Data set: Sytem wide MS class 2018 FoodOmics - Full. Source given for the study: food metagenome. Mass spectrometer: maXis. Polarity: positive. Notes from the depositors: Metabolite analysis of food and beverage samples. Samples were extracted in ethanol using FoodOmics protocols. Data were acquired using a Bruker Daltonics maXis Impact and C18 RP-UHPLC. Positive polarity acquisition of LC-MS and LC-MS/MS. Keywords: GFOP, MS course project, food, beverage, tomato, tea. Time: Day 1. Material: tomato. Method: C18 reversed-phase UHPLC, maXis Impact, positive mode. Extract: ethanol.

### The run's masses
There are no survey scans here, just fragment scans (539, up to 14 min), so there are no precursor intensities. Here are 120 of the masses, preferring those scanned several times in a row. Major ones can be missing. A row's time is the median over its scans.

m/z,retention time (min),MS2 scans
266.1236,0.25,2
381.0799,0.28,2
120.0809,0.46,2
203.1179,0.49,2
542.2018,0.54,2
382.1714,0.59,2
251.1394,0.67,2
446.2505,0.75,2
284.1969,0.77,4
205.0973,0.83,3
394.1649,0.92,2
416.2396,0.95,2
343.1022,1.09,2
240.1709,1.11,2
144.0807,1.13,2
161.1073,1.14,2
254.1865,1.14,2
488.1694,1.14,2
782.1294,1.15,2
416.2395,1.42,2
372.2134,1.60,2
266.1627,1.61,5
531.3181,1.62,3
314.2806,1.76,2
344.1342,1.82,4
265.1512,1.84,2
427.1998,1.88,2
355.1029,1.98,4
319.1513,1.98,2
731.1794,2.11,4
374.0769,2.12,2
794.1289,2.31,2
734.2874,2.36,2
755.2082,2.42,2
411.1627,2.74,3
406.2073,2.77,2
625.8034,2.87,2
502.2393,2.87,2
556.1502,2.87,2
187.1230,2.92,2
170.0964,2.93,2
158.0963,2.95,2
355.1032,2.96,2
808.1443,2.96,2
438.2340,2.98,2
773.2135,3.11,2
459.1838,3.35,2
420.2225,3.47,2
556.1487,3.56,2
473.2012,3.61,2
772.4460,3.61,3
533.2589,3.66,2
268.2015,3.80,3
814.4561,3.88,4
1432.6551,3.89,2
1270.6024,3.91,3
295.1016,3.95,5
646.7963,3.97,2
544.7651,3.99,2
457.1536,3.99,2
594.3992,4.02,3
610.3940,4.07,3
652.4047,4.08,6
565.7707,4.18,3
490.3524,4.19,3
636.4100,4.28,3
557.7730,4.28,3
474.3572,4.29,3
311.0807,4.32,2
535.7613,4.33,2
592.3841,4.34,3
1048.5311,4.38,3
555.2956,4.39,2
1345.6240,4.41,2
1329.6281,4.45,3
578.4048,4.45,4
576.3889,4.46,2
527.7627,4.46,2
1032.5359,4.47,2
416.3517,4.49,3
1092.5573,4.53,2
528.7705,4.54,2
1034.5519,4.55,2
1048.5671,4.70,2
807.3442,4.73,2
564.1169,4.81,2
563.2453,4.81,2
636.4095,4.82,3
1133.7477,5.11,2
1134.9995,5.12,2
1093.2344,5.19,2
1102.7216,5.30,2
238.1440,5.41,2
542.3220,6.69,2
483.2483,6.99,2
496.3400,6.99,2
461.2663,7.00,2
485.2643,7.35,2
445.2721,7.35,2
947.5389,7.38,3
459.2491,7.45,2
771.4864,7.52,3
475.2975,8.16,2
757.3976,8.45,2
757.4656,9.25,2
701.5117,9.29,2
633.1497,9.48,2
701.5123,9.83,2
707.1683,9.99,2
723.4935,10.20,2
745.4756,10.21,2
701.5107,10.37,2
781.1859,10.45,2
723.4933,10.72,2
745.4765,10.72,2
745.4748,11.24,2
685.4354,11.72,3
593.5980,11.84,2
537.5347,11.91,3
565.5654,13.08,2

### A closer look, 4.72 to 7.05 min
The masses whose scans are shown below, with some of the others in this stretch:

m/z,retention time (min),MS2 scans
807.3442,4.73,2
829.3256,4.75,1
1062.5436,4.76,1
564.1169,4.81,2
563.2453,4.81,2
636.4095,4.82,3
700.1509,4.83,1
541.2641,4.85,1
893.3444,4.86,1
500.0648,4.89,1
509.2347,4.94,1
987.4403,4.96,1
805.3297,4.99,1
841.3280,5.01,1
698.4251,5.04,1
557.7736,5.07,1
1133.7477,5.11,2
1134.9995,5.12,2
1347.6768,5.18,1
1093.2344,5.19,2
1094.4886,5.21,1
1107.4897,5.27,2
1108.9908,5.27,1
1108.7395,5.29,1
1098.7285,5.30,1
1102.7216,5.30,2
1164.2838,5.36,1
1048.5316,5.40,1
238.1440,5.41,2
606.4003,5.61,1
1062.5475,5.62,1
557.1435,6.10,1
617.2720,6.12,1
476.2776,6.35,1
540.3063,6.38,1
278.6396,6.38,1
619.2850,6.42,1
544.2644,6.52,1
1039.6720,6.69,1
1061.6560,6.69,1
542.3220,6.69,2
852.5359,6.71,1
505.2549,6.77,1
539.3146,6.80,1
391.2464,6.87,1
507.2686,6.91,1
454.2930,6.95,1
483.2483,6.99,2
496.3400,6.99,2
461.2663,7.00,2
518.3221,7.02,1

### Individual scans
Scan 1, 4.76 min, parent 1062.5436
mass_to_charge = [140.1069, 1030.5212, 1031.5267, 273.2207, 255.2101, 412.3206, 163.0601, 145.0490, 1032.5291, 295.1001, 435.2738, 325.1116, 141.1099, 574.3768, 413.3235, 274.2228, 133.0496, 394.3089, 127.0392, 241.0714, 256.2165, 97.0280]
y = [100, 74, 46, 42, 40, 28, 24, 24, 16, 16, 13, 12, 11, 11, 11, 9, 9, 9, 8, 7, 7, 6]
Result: By mass alone: 163.0601 C6H11O5+, 140.1069 C8H14NO+, 133.0496 C5H9O4+, 127.0392 C6H7O3+, 97.0280 C5H5O2+. Often a marker: 163.0601 (hexose oxonium); isomers are possible. Formula: undetermined. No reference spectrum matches.

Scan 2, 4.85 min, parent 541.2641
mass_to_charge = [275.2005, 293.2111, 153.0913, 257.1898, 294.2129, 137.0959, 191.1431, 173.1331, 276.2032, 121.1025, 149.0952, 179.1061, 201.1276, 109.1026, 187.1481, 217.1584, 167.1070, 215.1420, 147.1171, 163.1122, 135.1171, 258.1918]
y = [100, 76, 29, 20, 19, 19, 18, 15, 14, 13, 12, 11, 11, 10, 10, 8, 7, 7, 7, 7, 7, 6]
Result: C27H41O11+; most likely C27H40O11 as [M+H]+. No structure assigned. (p = 0.79).
Annotated peaks: 135.1171 C10H15+; 137.0959 C9H13O+; 147.1171 C11H15+; 149.0952 C10H13O+; 153.0913 C9H13O2+; 163.1122 C11H15O+; 167.1070 C10H15O2+; 173.1331 C13H17+; 179.1061 C11H15O2+; 187.1481 C14H19+; 191.1431 C13H19O+; 201.1276 C14H17O+; 215.1420 C15H19O+; 217.1584 C15H21O+; 257.1898 C18H25O+; 275.2005 C18H27O2+; 293.2111 C18H29O3+

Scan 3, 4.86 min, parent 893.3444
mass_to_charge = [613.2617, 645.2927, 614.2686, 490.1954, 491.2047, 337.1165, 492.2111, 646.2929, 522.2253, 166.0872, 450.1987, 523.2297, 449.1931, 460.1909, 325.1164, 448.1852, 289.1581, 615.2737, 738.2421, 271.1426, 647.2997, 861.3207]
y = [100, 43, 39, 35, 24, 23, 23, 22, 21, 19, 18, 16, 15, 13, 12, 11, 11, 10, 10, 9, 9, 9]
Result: C44H53N4O16+; most likely C44H52N4O16 as [M+H]+. No structure assigned. (p = 0.90). Class: Tetrapyrroles and derivatives.
Candidates for C44H52N4O16 [M+H]+, with the chance of each: C=CC1=C(C)C(Cc2[nH]c(C3c4[nH]c(Cc5[nH]c(C=O)c(C)c5CCOC5OC(COC(=O)CC(=O)O)C(O)C(O)C5O)c(C)c4C(=O)C3C(=O)OC)c(CCC(=O)O)c2C)NC1=O (in silico): 15%; not listed: 85%
Annotated peaks: 289.1581 C21H21O+; 325.1164 C15H19NO7+•; 337.1165 C16H19NO7+•; 448.1852 C25H26N3O5+; 449.1931 C22H29N2O8+; 490.1954 C27H28N3O6+; 492.2111 C27H30N3O6+; 523.2297 C25H35N2O10+; 614.2686 C31H40N3O10+; 861.3207 C43H49N4O15+

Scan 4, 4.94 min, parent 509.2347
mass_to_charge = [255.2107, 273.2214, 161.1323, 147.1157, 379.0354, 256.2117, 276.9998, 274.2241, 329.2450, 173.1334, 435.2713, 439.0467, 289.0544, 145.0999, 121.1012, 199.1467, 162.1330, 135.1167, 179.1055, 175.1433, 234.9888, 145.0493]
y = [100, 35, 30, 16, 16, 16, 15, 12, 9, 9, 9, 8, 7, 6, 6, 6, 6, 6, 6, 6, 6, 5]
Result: By mass alone: 161.1323 C12H17+, 145.0493 C6H9O4+, 135.1167 C10H15+, 121.1012 C9H13+. Formula: undetermined. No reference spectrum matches.

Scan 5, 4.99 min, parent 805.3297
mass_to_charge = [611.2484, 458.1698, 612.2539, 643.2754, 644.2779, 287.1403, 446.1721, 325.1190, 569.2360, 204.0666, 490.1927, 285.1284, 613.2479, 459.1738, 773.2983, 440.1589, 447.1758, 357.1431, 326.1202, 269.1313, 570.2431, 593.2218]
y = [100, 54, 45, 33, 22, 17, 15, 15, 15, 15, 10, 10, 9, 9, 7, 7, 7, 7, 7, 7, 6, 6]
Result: [M+H]+ of C41H48N4O13; a weak lead is Ep-PxB-5, C=CC1=C(C)C(=Cc2[nH]c(C3c4[nH]c(Cc5[nH]c(C=O)c(C)c5CCOC5OC(CO)C(O)C(O)C5O)c(C)c4C(=O)C3C(=O)OC)c(CCC(=O)O)c2C)NC1=O or something close to it. (p = 0.57). Class: Tetrapyrroles and derivatives.
Annotated peaks: 269.1313 C21H17+; 285.1284 C9H21N2O8+; 325.1190 C18H17N2O4+; 357.1431 C19H21N2O5+; 440.1589 C26H22N3O4+; 458.1698 C26H24N3O5+; 490.1927 C21H32NO12+; 570.2431 C29H36N3O9+; 643.2754 C35H39N4O8+

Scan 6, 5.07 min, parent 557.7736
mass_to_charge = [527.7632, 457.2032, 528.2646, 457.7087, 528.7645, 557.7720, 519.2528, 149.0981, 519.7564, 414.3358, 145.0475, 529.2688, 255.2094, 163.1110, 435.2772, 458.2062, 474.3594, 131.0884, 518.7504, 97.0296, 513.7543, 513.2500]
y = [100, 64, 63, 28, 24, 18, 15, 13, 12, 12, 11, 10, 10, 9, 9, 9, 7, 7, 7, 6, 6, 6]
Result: Neutral losses: CH2O to 527.7632. Formula: undetermined. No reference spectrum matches.

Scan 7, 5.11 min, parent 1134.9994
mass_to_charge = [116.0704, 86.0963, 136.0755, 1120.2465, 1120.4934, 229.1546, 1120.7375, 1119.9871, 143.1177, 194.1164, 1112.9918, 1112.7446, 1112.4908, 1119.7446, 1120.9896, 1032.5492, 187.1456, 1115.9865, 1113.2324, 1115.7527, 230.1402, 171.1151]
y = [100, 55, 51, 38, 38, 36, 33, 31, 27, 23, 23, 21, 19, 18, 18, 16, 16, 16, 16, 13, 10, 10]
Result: By mass alone: 143.1177 C7H15N2O+, 136.0755 C8H10NO+, 116.0704 C5H10NO2+, 86.0963 C5H12N+. Often a marker: 136.0755 (tyrosine immonium), 86.0963 (leucine or isoleucine immonium); isomers are possible. Formula: undetermined. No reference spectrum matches.

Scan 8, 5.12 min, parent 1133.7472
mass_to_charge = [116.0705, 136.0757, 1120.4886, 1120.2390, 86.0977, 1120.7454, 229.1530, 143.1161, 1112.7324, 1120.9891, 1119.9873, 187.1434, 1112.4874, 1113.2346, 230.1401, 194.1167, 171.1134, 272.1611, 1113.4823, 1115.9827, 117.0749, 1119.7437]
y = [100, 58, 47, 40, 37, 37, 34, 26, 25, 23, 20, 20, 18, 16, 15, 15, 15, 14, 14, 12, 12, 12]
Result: By mass alone: 136.0757 C8H10NO+, 116.0705 C5H10NO2+. Often a marker: 136.0757 (tyrosine immonium); isomers are possible. Formula: undetermined. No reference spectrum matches.

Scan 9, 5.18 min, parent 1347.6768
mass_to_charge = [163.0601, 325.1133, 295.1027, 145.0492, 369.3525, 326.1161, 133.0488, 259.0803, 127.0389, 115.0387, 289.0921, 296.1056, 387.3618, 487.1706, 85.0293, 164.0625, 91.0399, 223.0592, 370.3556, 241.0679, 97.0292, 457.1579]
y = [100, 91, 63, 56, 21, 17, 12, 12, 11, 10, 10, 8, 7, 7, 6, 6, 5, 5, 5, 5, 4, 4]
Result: By mass alone: 163.0601 C6H11O5+, 127.0389 C6H7O3+, 115.0387 C5H7O3+. Often a marker: 163.0601 (hexose oxonium); isomers are possible. Formula: undetermined. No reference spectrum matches.

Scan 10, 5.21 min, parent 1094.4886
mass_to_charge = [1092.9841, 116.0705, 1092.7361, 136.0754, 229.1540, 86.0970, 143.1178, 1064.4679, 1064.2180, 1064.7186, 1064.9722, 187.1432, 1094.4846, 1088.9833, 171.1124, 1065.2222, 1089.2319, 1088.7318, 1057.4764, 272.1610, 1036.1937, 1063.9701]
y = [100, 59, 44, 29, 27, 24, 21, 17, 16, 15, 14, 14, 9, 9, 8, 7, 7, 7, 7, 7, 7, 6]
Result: By mass alone: 171.1124 C8H15N2O2+, 143.1178 C7H15N2O+, 136.0754 C8H10NO+, 116.0705 C5H10NO2+, 86.0970 C5H12N+. Often a marker: 136.0754 (tyrosine immonium), 86.0970 (leucine or isoleucine immonium); isomers are possible. Formula: undetermined. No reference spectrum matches.

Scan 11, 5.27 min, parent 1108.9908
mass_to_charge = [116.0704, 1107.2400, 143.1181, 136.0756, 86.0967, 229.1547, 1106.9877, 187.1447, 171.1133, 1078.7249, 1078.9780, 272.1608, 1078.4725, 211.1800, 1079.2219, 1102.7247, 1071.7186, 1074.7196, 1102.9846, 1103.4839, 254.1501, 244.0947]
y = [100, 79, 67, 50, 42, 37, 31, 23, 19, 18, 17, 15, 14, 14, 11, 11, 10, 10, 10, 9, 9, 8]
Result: Neutral losses: CH2O to 1078.9780. By mass alone: 143.1181 C7H15N2O+, 136.0756 C8H10NO+, 116.0704 C5H10NO2+, 86.0967 C5H12N+. Often a marker: 136.0756 (tyrosine immonium), 86.0967 (leucine or isoleucine immonium); isomers are possible. Formula: undetermined. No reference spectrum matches.

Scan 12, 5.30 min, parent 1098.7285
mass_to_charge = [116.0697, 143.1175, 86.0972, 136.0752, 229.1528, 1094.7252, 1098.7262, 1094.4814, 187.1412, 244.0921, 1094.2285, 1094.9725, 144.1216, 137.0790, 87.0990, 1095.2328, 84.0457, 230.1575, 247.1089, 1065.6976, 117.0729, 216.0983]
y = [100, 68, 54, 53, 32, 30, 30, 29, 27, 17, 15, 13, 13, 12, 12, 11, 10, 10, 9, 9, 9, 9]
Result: By mass alone: 143.1175 C7H15N2O+, 136.0752 C8H10NO+. Often a marker: 136.0752 (tyrosine immonium); isomers are possible. Formula: undetermined. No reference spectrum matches.

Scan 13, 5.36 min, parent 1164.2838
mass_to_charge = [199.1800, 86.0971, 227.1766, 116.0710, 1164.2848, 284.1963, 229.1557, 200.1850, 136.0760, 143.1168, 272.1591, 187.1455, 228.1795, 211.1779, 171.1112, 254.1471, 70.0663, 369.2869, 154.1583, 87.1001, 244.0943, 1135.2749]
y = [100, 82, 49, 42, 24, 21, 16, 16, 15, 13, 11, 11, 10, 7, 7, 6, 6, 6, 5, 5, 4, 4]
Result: By mass alone: 154.1583 C10H20N+, 136.0760 C8H10NO+, 116.0710 C5H10NO2+. Often a marker: 136.0760 (tyrosine immonium); isomers are possible. Formula: undetermined. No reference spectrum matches.

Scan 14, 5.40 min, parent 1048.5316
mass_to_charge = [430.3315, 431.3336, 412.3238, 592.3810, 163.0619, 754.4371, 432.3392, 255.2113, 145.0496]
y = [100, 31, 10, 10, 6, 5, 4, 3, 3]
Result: Tentative composition C50H82NO22+. (p = 0.77).
Annotated peaks: 430.3315 C27H44NO3+; 754.4371 C39H64NO13+

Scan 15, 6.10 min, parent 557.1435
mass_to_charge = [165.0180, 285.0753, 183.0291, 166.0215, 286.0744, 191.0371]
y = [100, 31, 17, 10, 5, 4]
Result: The ion is C31H25O10+. (p = 0.95).
Annotated peaks: 165.0180 C8H5O4+; 183.0291 C8H7O5+; 285.0753 C16H13O5+

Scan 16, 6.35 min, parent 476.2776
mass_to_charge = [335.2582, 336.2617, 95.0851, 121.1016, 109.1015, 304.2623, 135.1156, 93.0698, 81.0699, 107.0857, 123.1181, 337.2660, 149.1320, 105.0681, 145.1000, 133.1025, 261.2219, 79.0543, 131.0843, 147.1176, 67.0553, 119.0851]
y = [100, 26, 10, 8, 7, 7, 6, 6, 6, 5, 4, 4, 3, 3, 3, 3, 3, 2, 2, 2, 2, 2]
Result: Fragments are those of a lysophosphatidylethanolamine. Mass fits LPE 18:3, C23H42NO7P, as [M+H]+.
Annotated peaks: 81.0699 C6H9+; 93.0698 C7H9+; 95.0851 C7H11+; 107.0857 C8H11+; 109.1015 C8H13+; 121.1016 C9H13+; 304.2623 C20H34NO+; 335.2582 C21H35O3+

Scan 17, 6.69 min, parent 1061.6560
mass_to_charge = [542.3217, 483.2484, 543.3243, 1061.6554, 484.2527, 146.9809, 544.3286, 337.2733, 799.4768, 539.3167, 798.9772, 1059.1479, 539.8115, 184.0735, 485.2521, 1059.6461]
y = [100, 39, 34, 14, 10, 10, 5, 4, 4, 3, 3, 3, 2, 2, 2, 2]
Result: Tentative composition C52H100N2NaO14P2+. Much of the strong signal is not assigned to this ion.

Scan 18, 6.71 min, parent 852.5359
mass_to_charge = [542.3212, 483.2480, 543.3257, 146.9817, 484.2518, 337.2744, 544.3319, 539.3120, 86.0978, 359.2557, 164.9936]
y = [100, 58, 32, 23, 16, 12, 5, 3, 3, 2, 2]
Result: Tentative composition C44H80NNaO11P+. (p = 0.78).
Annotated peaks: 146.9817 C2H5NaO4P+; 337.2744 C21H37O3+; 483.2480 C23H41NaO7P+; 542.3212 C26H50NNaO7P+

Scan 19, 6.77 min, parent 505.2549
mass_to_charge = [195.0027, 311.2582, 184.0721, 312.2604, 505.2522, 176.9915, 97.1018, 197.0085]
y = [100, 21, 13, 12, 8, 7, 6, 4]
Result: C22H43NaO9P+; most likely C22H43O9P as [M+Na]+. No structure assigned. (p = 0.96). Class: Glycerophospholipids.
Annotated peaks: 97.1018 C7H13+; 176.9915 C3H7NaO5P+; 195.0027 C3H9NaO6P+; 311.2582 C19H35O3+; 505.2522 precursor

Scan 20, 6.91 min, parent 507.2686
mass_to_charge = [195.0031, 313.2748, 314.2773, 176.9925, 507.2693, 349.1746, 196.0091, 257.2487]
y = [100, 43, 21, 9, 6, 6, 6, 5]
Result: Likely the lipid LPG 16:0 (C22H45O9P, [M+Na]+). (p = 0.86).
Annotated peaks: 176.9925 C3H7NaO5P+; 195.0031 C3H9NaO6P+; 349.1746 C14H31NaO6P+; 507.2693 precursor

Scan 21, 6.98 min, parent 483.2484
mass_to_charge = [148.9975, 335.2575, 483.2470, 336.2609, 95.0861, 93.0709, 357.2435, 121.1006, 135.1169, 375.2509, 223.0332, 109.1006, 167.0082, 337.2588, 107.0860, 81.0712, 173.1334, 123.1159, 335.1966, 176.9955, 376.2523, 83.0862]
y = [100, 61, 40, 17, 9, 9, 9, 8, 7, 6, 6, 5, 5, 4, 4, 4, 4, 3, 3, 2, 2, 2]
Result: C23H41NaO7P+; most likely C23H41O7P as [M+Na]+. No structure assigned. (p = 0.99). Class: Glycerophospholipids.
Candidates for C23H41O7P [M+Na]+, with the chance of each: CCC=CCC=CCC=CCCCCCCCC(=O)OCC(O)COP(=O)(O)OCC: 43%; CCC=CCC=CCC=CCCCCCCCC(=O)OC(CO)COP(=O)(O)OCC (in silico): 3%; not listed: 54%
Annotated peaks: 95.0861 C7H11+; 107.0860 C8H11+; 109.1006 C8H13+; 121.1006 C9H13+; 135.1169 C10H15+; 148.9975 C2H7NaO4P+; 167.0082 C2H9NaO5P+; 223.0332 C5H13NaO6P+; 335.2575 C21H35O3+; 375.2509 C21H36NaO4+; 483.2470 precursor

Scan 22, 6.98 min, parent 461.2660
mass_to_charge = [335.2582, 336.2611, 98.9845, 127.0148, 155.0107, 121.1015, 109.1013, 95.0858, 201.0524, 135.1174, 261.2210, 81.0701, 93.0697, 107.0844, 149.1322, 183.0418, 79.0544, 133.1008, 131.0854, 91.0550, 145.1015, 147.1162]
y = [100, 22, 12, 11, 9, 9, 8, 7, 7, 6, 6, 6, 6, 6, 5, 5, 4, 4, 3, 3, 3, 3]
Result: Comes out with scan 21, and the two masses fit one molecule, C23H41O7P, as [M+Na]+ there and [M+H]+ here. The ion is then C23H42O7P+.
Candidates for C23H41O7P [M+H]+, with the chance of each: CCC=CCC=CCC=CCCCCCCCC(=O)OCC(O)COP(=O)(O)OCC: 44%; CCC=CCC=CCC=CCCCCCCCC(=O)OC(CO)COP(=O)(O)OCC (in silico): 4%; not listed: 52%
Annotated peaks: 81.0701 C6H9+; 93.0697 C7H9+; 95.0858 C7H11+; 98.9845 H4O4P+; 107.0844 C8H11+; 109.1013 C8H13+; 121.1015 C9H13+; 127.0148 C2H8O4P+; 135.1174 C10H15+; 149.1322 C11H17+; 155.0107 C3H8O5P+; 183.0418 C5H12O5P+; 201.0524 C5H14O6P+; 261.2210 C18H29O+; 335.2582 C21H35O3+

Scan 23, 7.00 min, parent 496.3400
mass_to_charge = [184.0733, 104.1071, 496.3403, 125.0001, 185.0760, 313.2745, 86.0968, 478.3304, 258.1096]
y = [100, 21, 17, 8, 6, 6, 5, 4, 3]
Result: lysophosphatidylcholine; LPC 16:0; C24H50NO7P; [M+H]+.
Annotated peaks: 86.0968 C5H12N+; 104.1071 C5H14NO+; 125.0001 C2H6O4P+; 184.0733 C5H15NO4P+; 313.2745 C19H37O3+; 496.3403 precursor

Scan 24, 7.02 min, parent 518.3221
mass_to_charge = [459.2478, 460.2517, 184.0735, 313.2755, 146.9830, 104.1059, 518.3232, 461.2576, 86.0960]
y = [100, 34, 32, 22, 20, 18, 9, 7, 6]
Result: Comes out with scan 23, and together they fit one molecule, C24H50NO7P, as [M+H]+ there and [M+Na]+ here. [M+Na]+ of LPC 16:0, C24H50NO7P. (p = 0.96).
Annotated peaks: 86.0960 C5H12N+; 104.1059 C5H14NO+; 313.2755 C22H35N+•; 459.2478 C21H41NaO7P+; 518.3232 precursor

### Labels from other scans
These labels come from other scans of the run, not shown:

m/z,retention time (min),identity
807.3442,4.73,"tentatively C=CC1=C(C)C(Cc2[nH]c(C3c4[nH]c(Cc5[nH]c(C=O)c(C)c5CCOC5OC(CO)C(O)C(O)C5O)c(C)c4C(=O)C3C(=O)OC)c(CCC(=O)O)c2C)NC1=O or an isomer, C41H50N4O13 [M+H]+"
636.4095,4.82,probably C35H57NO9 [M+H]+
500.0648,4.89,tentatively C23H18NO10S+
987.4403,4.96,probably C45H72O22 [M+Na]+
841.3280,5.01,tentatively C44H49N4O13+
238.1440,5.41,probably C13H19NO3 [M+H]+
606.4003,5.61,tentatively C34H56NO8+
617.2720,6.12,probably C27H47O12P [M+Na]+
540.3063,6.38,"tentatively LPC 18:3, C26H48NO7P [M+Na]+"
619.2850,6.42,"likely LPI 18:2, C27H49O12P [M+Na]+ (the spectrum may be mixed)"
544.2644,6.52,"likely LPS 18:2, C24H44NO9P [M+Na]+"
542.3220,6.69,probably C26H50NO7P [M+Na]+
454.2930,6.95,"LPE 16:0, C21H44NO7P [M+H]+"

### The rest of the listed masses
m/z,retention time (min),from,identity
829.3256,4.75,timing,probably [M+Na]+ of the molecule that gives 807.3442 (C41H50N4O13)
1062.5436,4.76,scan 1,unknown
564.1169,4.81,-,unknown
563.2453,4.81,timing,probably [M+Na]+ of the molecule that gives 541.2641 (C27H40O11)
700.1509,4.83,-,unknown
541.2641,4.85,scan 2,probably C27H40O11 [M+H]+
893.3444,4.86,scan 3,probably C44H52N4O16 [M+H]+
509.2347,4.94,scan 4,unknown
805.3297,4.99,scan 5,"tentatively Ep-PxB-5 or an isomer, C41H48N4O13 [M+H]+"
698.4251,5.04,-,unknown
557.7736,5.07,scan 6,unknown
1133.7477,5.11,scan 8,unknown
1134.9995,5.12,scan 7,unknown
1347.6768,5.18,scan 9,unknown
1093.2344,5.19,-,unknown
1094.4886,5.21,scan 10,unknown
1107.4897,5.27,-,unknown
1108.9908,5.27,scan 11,unknown
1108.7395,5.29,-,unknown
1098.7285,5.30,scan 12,unknown
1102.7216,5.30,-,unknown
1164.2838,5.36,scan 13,unknown
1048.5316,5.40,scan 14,tentatively C50H82NO22+
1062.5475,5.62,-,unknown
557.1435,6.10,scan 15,C31H25O10+
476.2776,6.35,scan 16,"LPE 18:3, C23H42NO7P [M+H]+"
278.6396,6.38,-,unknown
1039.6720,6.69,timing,probably [2M+H]+ of the molecule that gives 542.3220 (C26H50NO7P)
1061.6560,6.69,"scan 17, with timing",probably [2M+Na]+ of the molecule that gives 542.3220 (C26H50NO7P)
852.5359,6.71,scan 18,tentatively C44H80NNaO11P+
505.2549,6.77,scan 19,probably C22H43O9P [M+Na]+
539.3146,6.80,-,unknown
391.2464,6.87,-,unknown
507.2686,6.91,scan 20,"likely LPG 16:0, C22H45O9P [M+Na]+"
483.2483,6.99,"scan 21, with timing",probably [M+Na]+ of the molecule that gives 461.2663 (C23H41O7P)
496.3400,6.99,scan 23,"LPC 16:0, C24H50NO7P [M+H]+"
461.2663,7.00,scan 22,probably C23H41O7P [M+H]+
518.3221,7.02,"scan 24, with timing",probably [M+Na]+ of the molecule that gives 496.3400 (LPC 16:0)

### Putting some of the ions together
- At 4.73 min, 2 masses probably come from one molecule, tentatively C=CC1=C(C)C(Cc2[nH]c(C3c4[nH]c(Cc5[nH]c(C=O)c(C)c5CCOC5OC(CO)C(O)C(O)C5O)c(C)c4C(=O)C3C(=O)OC)c(CCC(=O)O)c2C)NC1=O or an isomer (C41H50N4O13): 807.3442 [M+H]+ and 829.3256 [M+Na]+.
- At 4.85 min, 2 masses probably come from one molecule, C27H40O11: 541.2641 [M+H]+ and 563.2453 [M+Na]+.
- At 6.69 min, 3 masses probably come from one molecule, C26H50NO7P: 542.3220 [M+Na]+, 1039.6720 [2M+H]+ and 1061.6560 [2M+Na]+.
- At 6.99 min, 2 masses probably come from one molecule, LPC 16:0 (C24H50NO7P): 496.3400 [M+H]+ and 518.3221 [M+Na]+.
- At 7.00 min, 2 masses probably come from one molecule, C23H41O7P: 461.2663 [M+H]+ and 483.2483 [M+Na]+.